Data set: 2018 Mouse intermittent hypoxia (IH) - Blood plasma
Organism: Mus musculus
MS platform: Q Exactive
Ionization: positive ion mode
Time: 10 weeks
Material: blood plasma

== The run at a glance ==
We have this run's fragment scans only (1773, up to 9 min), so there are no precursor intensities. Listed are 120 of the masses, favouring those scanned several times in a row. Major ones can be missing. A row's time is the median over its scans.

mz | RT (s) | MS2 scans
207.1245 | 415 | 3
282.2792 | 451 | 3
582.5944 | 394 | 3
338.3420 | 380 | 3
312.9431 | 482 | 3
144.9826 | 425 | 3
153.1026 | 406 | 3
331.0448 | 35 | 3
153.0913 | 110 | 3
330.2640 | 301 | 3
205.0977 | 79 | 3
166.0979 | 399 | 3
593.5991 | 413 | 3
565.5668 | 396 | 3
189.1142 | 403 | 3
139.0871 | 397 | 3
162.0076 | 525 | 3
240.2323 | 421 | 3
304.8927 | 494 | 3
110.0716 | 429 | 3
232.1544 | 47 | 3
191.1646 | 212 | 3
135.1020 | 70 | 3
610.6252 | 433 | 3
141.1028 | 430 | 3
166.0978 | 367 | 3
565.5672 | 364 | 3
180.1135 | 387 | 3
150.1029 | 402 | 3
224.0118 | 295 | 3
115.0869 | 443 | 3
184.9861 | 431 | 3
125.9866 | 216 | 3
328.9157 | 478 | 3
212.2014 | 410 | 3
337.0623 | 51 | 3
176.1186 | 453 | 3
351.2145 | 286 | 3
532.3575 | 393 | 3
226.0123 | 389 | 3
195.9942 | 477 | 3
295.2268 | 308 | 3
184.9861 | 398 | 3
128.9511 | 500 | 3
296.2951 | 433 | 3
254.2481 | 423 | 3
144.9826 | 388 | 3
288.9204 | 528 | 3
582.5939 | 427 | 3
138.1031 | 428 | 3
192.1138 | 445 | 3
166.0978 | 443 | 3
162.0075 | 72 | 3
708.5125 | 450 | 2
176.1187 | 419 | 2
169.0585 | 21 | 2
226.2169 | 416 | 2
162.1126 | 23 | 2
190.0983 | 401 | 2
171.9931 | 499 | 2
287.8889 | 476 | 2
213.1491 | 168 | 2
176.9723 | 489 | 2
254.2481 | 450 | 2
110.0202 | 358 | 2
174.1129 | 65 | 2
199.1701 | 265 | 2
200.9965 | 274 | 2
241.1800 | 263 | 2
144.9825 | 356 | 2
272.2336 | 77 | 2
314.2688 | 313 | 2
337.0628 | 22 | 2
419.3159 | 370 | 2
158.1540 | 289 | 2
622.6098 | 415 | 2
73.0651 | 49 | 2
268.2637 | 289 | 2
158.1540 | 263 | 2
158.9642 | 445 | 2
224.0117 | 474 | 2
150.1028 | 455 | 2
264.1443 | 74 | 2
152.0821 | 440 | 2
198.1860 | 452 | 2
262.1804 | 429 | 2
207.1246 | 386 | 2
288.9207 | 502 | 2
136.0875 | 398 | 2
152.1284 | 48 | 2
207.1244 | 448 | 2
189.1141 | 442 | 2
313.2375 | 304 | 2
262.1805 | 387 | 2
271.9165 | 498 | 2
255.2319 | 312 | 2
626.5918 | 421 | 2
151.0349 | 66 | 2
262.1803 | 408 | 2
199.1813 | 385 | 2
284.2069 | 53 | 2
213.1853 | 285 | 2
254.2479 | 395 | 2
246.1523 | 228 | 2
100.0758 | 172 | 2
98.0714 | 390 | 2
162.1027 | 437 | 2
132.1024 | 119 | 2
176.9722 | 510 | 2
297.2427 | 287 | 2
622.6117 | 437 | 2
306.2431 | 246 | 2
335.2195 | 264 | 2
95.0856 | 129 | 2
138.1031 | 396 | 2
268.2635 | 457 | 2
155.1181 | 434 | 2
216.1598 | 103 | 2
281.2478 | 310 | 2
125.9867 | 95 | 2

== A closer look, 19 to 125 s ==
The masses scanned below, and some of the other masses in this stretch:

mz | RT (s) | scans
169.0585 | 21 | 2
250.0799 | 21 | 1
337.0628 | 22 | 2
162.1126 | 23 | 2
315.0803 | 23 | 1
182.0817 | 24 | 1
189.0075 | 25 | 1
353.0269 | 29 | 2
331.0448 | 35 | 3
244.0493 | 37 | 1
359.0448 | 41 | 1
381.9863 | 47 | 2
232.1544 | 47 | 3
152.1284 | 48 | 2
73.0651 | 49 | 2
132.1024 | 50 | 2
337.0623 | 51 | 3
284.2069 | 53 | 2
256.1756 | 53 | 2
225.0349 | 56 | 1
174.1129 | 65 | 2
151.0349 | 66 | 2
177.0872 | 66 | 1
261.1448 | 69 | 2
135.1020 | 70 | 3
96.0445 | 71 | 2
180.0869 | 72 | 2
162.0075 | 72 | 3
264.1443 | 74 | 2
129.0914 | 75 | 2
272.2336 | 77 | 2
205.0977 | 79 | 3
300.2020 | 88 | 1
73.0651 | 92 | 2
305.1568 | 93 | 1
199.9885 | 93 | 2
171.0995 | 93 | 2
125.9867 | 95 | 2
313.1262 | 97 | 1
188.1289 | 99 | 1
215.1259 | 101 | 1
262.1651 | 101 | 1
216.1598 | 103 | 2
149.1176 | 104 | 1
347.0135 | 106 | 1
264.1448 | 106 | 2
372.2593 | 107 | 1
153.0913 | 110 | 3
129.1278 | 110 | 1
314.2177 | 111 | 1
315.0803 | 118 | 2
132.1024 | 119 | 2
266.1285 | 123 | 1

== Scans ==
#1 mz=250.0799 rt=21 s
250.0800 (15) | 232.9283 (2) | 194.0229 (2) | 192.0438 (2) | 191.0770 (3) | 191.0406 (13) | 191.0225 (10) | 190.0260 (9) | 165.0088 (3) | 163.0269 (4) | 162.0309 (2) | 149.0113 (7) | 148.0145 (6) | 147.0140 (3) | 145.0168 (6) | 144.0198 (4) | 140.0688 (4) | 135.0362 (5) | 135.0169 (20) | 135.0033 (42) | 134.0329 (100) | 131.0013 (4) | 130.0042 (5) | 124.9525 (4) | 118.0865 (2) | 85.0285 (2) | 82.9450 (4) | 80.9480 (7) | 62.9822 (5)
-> Tentatively Deoxycytidine, N=c1ccn(C2CC(O)C(CO)O2)c(O)n1 or a related isomer (C9H13N3O4, [M+Na]+).
Assigned peaks: 250.0800 = precursor | 135.0169 = C4H4N2NaO2+ | 135.0033 = C3H2N3NaO2+• | 134.0329 = C4H5N3NaO+
Structure candidates for C9H13N3O4 [M+Na]+, most likely first: Deoxycytidine, N=c1ccn(C2CC(O)C(CO)O2)c(O)n1 0.45 | something else 0.55

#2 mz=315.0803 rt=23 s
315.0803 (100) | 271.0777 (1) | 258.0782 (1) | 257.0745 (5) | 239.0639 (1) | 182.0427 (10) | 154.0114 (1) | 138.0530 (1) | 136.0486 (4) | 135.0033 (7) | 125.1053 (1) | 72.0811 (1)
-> Level 3: C10H16N2O8 | [M+Na]+ | EDTA or isomer | O=C(O)CN(CCN(CC(=O)O)CC(=O)O)CC(=O)O.
Assigned peaks: 315.0803 = precursor | 257.0745 = C8H14N2NaO6+ | 239.0639 = C8H12N2NaO5+ | 182.0427 = C6H9NNaO4+ | 154.0114 = C4H5NNaO4+ | 72.0811 = C4H10N+

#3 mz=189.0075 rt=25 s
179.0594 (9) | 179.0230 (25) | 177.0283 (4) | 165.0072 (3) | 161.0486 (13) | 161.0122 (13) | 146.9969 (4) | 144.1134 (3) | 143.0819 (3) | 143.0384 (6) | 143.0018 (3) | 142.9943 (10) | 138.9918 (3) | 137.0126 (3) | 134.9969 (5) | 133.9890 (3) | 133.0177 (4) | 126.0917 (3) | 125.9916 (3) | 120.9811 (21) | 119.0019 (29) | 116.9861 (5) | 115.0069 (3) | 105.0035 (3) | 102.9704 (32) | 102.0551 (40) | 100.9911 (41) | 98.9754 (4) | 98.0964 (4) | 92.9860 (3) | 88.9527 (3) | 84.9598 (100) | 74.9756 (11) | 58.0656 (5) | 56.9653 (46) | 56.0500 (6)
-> Likely calcium adduct ion: CaC5H9O5+.

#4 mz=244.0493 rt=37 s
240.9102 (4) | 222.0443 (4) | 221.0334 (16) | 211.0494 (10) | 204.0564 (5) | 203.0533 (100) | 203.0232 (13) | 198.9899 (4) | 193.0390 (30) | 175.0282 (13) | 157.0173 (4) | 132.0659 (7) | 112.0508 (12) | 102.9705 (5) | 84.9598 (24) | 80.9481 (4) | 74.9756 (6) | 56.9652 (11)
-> Fragments with one fitting formula: 132.0659 C5H10NO3+, 112.0508 C4H6N3O+.

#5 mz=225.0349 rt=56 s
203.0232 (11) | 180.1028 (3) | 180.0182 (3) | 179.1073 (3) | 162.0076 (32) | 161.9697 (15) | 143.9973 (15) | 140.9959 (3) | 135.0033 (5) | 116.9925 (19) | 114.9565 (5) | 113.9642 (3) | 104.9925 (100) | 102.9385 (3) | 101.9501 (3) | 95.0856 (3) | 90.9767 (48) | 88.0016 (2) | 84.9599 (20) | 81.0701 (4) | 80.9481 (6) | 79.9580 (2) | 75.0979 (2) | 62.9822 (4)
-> Tentative formulas, best first: C7H14O4PS+ 0.11.

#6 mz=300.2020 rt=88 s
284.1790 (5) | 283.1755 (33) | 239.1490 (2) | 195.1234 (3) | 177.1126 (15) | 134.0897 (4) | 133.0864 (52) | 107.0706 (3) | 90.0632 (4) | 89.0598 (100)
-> Best structure, with high confidence: Hexaethylene glycol, OCCOCCOCCOCCOCCOCCO (C12H26O7, [M+NH4]+). Likely class: Organooxygen compounds.
Assigned peaks: 283.1755 = C12H27O7+ | 133.0864 = C6H13O3+ | 89.0598 = C4H9O2+
Structure candidates for C12H26O7 [M+NH4]+, most likely first: Hexaethylene glycol, OCCOCCOCCOCCOCCOCCO 0.94 | something else 0.06

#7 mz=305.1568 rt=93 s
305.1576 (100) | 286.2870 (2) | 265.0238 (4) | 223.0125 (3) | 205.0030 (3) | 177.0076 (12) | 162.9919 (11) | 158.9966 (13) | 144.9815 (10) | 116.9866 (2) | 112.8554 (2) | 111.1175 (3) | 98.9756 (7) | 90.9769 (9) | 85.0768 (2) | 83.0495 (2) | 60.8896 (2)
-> Comes out with scan 6, and the two masses fit one molecule, C12H26O7, as [M+NH4]+ there and [M+Na]+ here. Going by this scan only: Fragments with one fitting formula: 111.1175 C8H15+, 85.0768 C4H9N2+, 83.0495 C5H7O+.

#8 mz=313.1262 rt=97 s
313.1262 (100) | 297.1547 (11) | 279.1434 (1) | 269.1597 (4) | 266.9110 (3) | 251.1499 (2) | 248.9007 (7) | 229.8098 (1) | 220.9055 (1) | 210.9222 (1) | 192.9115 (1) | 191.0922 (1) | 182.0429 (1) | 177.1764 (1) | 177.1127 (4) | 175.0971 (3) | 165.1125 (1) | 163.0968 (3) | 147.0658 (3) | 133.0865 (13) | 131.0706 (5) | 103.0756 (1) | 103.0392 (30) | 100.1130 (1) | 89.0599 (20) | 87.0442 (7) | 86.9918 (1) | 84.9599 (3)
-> Likely magnesium adduct ion: MgC15H22O4Na+.

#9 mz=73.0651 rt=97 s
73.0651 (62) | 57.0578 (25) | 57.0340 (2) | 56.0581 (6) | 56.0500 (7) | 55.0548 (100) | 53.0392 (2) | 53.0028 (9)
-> Ion C4H9O+, likely [M+H]+ of C4H8O; structure open.
Assigned peaks: 73.0651 = precursor | 55.0548 = C4H7+
Structure candidates for C4H8O [M+H]+, most likely first: Tetrahydrofuran, C1CCOC1 0.34 | Butanone, CCC(C)=O 0.08 | 2-methylpropanal, CC(C)C=O 0.06 | Cyclobutanol, OC1CCC1 0.03 | something else 0.49

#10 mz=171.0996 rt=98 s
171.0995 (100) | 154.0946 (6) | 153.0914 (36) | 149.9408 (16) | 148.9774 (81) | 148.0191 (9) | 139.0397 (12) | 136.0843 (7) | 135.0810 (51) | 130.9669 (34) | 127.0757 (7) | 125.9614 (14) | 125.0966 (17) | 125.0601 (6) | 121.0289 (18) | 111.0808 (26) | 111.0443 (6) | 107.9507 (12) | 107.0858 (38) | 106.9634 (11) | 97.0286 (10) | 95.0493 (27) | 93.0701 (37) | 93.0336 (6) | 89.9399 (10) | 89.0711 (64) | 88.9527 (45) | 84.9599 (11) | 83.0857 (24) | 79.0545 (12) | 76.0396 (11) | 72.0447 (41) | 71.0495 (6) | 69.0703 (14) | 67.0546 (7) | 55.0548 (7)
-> Fragments with one fitting formula: 127.0757 C7H11O2+, 125.0601 C7H9O2+, 111.0443 C6H7O2+, 97.0286 C5H5O2+, 95.0493 C6H7O+.

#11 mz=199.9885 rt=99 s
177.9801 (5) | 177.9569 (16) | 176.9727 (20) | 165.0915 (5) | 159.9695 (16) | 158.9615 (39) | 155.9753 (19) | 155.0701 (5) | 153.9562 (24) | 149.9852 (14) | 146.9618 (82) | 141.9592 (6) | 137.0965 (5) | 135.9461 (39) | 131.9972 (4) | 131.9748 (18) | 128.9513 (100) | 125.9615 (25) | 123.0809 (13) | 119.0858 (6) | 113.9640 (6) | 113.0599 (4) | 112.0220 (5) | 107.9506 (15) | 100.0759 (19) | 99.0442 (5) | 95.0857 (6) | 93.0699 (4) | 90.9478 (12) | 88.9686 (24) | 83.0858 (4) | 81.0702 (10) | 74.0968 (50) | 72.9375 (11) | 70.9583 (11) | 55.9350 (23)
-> Likely inorganic or metal-containing ion.

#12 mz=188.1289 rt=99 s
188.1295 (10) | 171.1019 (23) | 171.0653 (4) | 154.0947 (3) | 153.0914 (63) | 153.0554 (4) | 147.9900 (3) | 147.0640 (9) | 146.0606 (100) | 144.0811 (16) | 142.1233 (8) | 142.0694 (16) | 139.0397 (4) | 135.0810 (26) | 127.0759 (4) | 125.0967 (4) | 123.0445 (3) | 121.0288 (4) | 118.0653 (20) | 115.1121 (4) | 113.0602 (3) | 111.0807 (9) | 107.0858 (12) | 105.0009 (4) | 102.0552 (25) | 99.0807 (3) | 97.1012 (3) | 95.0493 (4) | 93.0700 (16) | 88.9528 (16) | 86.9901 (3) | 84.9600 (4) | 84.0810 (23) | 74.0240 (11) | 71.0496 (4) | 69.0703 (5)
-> Tentative composition C9H18NO3+.
Assigned peaks: 188.1295 = precursor | 171.1019 = C9H15O3+ | 153.0914 = C9H13O2+ | 142.1233 = C8H16NO+ | 135.0810 = C9H11O+ | 127.0759 = C7H11O2+ | 125.0967 = C8H13O+ | 118.0653 = C8H8N+ | 111.0807 = C7H11O+ | 107.0858 = C8H11+ | 102.0552 = C4H8NO2+ | 93.0700 = C7H9+ | 84.0810 = C5H10N+ | 74.0240 = C2H4NO2+ | 69.0703 = C5H9+

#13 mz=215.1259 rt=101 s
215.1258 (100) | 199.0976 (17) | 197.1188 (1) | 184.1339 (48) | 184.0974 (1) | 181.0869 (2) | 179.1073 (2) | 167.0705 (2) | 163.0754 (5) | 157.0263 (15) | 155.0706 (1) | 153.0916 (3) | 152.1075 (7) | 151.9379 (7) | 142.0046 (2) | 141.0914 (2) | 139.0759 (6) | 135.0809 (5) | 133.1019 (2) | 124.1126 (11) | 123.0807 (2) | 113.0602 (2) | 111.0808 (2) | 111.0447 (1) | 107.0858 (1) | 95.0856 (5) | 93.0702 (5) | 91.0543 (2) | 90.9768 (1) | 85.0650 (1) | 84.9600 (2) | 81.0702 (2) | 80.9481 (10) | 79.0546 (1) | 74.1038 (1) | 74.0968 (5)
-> The ion is C9H20NaO4+. Another ion of the same compound would help confirm this. Some main peaks are unassigned, so the spectrum may be mixed.

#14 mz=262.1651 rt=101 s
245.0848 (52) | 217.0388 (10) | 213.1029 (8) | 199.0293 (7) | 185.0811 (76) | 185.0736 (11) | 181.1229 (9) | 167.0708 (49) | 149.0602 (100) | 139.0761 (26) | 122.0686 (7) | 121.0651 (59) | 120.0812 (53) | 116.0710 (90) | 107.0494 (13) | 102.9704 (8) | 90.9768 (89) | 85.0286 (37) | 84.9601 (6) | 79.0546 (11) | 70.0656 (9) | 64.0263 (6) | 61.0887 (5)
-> Tentative composition C12H24NO5+. The call may need more than this one scan.
Assigned peaks: 185.0811 = C9H13O4+ | 181.1229 = C11H17O2+ | 167.0708 = C9H11O3+ | 149.0602 = C9H9O2+ | 139.0761 = C8H11O2+ | 121.0651 = C8H9O+ | 120.0812 = C8H10N+ | 116.0710 = C5H10NO2+ | 107.0494 = C7H7O+ | 85.0286 = C4H5O2+ | 79.0546 = C6H7+ | 70.0656 = C4H8N+

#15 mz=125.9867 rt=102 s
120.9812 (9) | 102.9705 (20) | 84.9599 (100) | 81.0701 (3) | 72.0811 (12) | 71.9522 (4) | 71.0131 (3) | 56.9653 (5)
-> Likely calcium adduct ion: CaC3H4NO2+.

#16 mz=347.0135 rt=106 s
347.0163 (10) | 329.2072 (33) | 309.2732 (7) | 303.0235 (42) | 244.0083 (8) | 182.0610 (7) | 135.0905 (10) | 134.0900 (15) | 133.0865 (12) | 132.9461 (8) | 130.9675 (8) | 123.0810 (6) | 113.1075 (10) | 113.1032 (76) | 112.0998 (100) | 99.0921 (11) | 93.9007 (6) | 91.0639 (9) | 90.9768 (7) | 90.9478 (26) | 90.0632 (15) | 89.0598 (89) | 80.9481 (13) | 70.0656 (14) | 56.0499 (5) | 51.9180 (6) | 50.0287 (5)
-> Precursor loses CO2 to 303.0235. Fragments with one fitting formula: 133.0865 C6H13O3+, 123.0810 C8H11O+, 113.1075 C6H13N2+, 99.0921 C5H11N2+, 89.0598 C4H9O2+, 70.0656 C4H8N+, 56.0499 C3H6N+. Often a marker: 89.0598 (polyethylene glycol unit); isomers are possible.

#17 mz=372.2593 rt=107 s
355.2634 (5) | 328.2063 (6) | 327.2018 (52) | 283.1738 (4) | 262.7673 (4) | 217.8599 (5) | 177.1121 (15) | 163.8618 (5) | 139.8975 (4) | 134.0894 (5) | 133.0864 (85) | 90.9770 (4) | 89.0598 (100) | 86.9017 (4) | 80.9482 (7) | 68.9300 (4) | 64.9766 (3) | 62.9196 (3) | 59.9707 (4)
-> Tentative composition C16H38NO8+. Likely class: Organooxygen compounds. This scan alone may not settle the call.
Assigned peaks: 327.2018 = C14H31O8+ | 177.1121 = C8H17O4+ | 133.0864 = C6H13O3+ | 89.0598 = C4H9O2+
Structure candidates for C16H34O8 [M+NH4]+, most likely first: CCOCCOCCOCCOCCOCCOCCOCCO 0.30 | something else 0.70

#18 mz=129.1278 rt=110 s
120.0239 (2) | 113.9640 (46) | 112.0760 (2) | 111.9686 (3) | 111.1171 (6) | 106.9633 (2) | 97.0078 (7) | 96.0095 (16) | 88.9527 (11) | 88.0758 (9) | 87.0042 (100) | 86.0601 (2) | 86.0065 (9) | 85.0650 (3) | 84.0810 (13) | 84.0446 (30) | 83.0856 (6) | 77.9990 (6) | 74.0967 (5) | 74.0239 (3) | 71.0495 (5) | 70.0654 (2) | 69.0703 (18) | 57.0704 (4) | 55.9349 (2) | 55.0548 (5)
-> Fragments with one fitting formula: 111.1171 C8H15+, 84.0810 C5H10N+, 83.0856 C6H11+, 74.0967 C4H12N+, 69.0703 C5H9+, 55.0548 C4H7+.

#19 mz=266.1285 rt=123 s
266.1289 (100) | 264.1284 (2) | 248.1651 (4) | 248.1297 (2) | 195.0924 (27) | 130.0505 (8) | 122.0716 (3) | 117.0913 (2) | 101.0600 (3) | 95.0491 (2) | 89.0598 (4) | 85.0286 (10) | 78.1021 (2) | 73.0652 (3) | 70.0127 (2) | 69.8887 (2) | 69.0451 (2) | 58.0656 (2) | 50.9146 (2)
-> Fragments with one fitting formula: 130.0505 C5H8NO3+, 122.0716 C6H8N3+, 117.0913 C6H13O2+, 101.0600 C5H9O2+, 89.0598 C4H9O2+, 85.0286 C4H5O2+, 73.0652 C4H9O+, 69.0451 C3H5N2+, 58.0656 C3H8N+. Often a marker: 89.0598 (polyethylene glycol unit); isomers are possible.

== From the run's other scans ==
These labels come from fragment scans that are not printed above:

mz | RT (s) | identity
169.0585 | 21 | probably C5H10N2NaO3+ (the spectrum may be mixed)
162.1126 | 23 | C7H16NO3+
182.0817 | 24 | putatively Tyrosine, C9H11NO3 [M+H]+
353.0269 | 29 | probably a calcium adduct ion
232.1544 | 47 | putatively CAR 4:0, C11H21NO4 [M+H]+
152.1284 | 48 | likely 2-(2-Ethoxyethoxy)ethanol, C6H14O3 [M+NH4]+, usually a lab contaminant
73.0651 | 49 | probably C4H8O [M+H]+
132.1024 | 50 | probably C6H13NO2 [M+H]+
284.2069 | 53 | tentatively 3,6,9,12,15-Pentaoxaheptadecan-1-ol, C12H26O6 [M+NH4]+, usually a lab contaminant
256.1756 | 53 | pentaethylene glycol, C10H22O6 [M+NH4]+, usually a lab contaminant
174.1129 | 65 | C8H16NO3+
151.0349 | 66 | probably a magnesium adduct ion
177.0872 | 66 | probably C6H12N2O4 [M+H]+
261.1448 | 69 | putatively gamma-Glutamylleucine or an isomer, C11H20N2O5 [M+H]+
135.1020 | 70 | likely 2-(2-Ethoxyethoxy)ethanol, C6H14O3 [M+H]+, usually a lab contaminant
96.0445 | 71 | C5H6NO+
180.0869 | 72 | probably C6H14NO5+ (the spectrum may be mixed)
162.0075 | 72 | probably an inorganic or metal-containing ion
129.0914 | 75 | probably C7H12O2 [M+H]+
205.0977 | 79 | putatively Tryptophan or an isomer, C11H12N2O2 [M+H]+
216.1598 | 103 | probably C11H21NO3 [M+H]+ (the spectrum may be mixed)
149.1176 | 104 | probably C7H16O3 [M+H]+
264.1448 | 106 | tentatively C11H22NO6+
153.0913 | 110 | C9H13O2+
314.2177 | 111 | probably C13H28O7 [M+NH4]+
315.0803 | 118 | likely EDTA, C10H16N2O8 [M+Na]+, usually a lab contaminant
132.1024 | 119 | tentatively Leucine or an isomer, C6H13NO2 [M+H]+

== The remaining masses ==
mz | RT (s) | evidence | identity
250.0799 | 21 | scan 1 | tentatively Deoxycytidine or an isomer, C9H13N3O4 [M+Na]+
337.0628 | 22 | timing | probably [M+2Na-H]+ of the molecule that gives 315.0803 (tentatively EDTA or an isomer), usually a lab contaminant
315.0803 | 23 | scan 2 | tentatively EDTA or an isomer, C10H16N2O8 [M+Na]+, usually a lab contaminant
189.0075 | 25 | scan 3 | probably a calcium adduct ion
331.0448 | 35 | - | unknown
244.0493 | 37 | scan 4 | unknown
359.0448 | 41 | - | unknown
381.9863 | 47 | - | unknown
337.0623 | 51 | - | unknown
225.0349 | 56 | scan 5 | unknown
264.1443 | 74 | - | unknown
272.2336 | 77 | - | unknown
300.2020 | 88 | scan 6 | Hexaethylene glycol, C12H26O7 [M+NH4]+, usually a lab contaminant
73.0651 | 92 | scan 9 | probably C4H8O [M+H]+
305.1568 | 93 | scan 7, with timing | probably [M+Na]+ of the molecule that gives 300.2020 (Hexaethylene glycol), usually a lab contaminant
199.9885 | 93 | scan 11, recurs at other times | probably an inorganic or metal-containing ion (perhaps background, or a peak's tail)
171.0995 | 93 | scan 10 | unknown
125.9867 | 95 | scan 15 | probably a calcium adduct ion
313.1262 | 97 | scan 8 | probably a magnesium adduct ion
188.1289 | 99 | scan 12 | tentatively C9H18NO3+
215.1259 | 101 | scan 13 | probably C9H20NaO4+ (the spectrum may be mixed)
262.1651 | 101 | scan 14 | tentatively C12H24NO5+
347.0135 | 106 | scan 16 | unknown
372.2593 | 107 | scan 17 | tentatively C16H38NO8+
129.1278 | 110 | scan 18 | unknown
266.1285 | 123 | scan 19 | unknown

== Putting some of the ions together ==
- At 23 s, 2 masses probably come from one molecule, tentatively EDTA or an isomer (C10H16N2O8), usually a lab contaminant: 315.0803 [M+Na]+ and 337.0628 [M+2Na-H]+.
- At 88 s, 2 masses probably come from one molecule, Hexaethylene glycol (C12H26O7), usually a lab contaminant: 300.2020 [M+NH4]+ and 305.1568 [M+Na]+.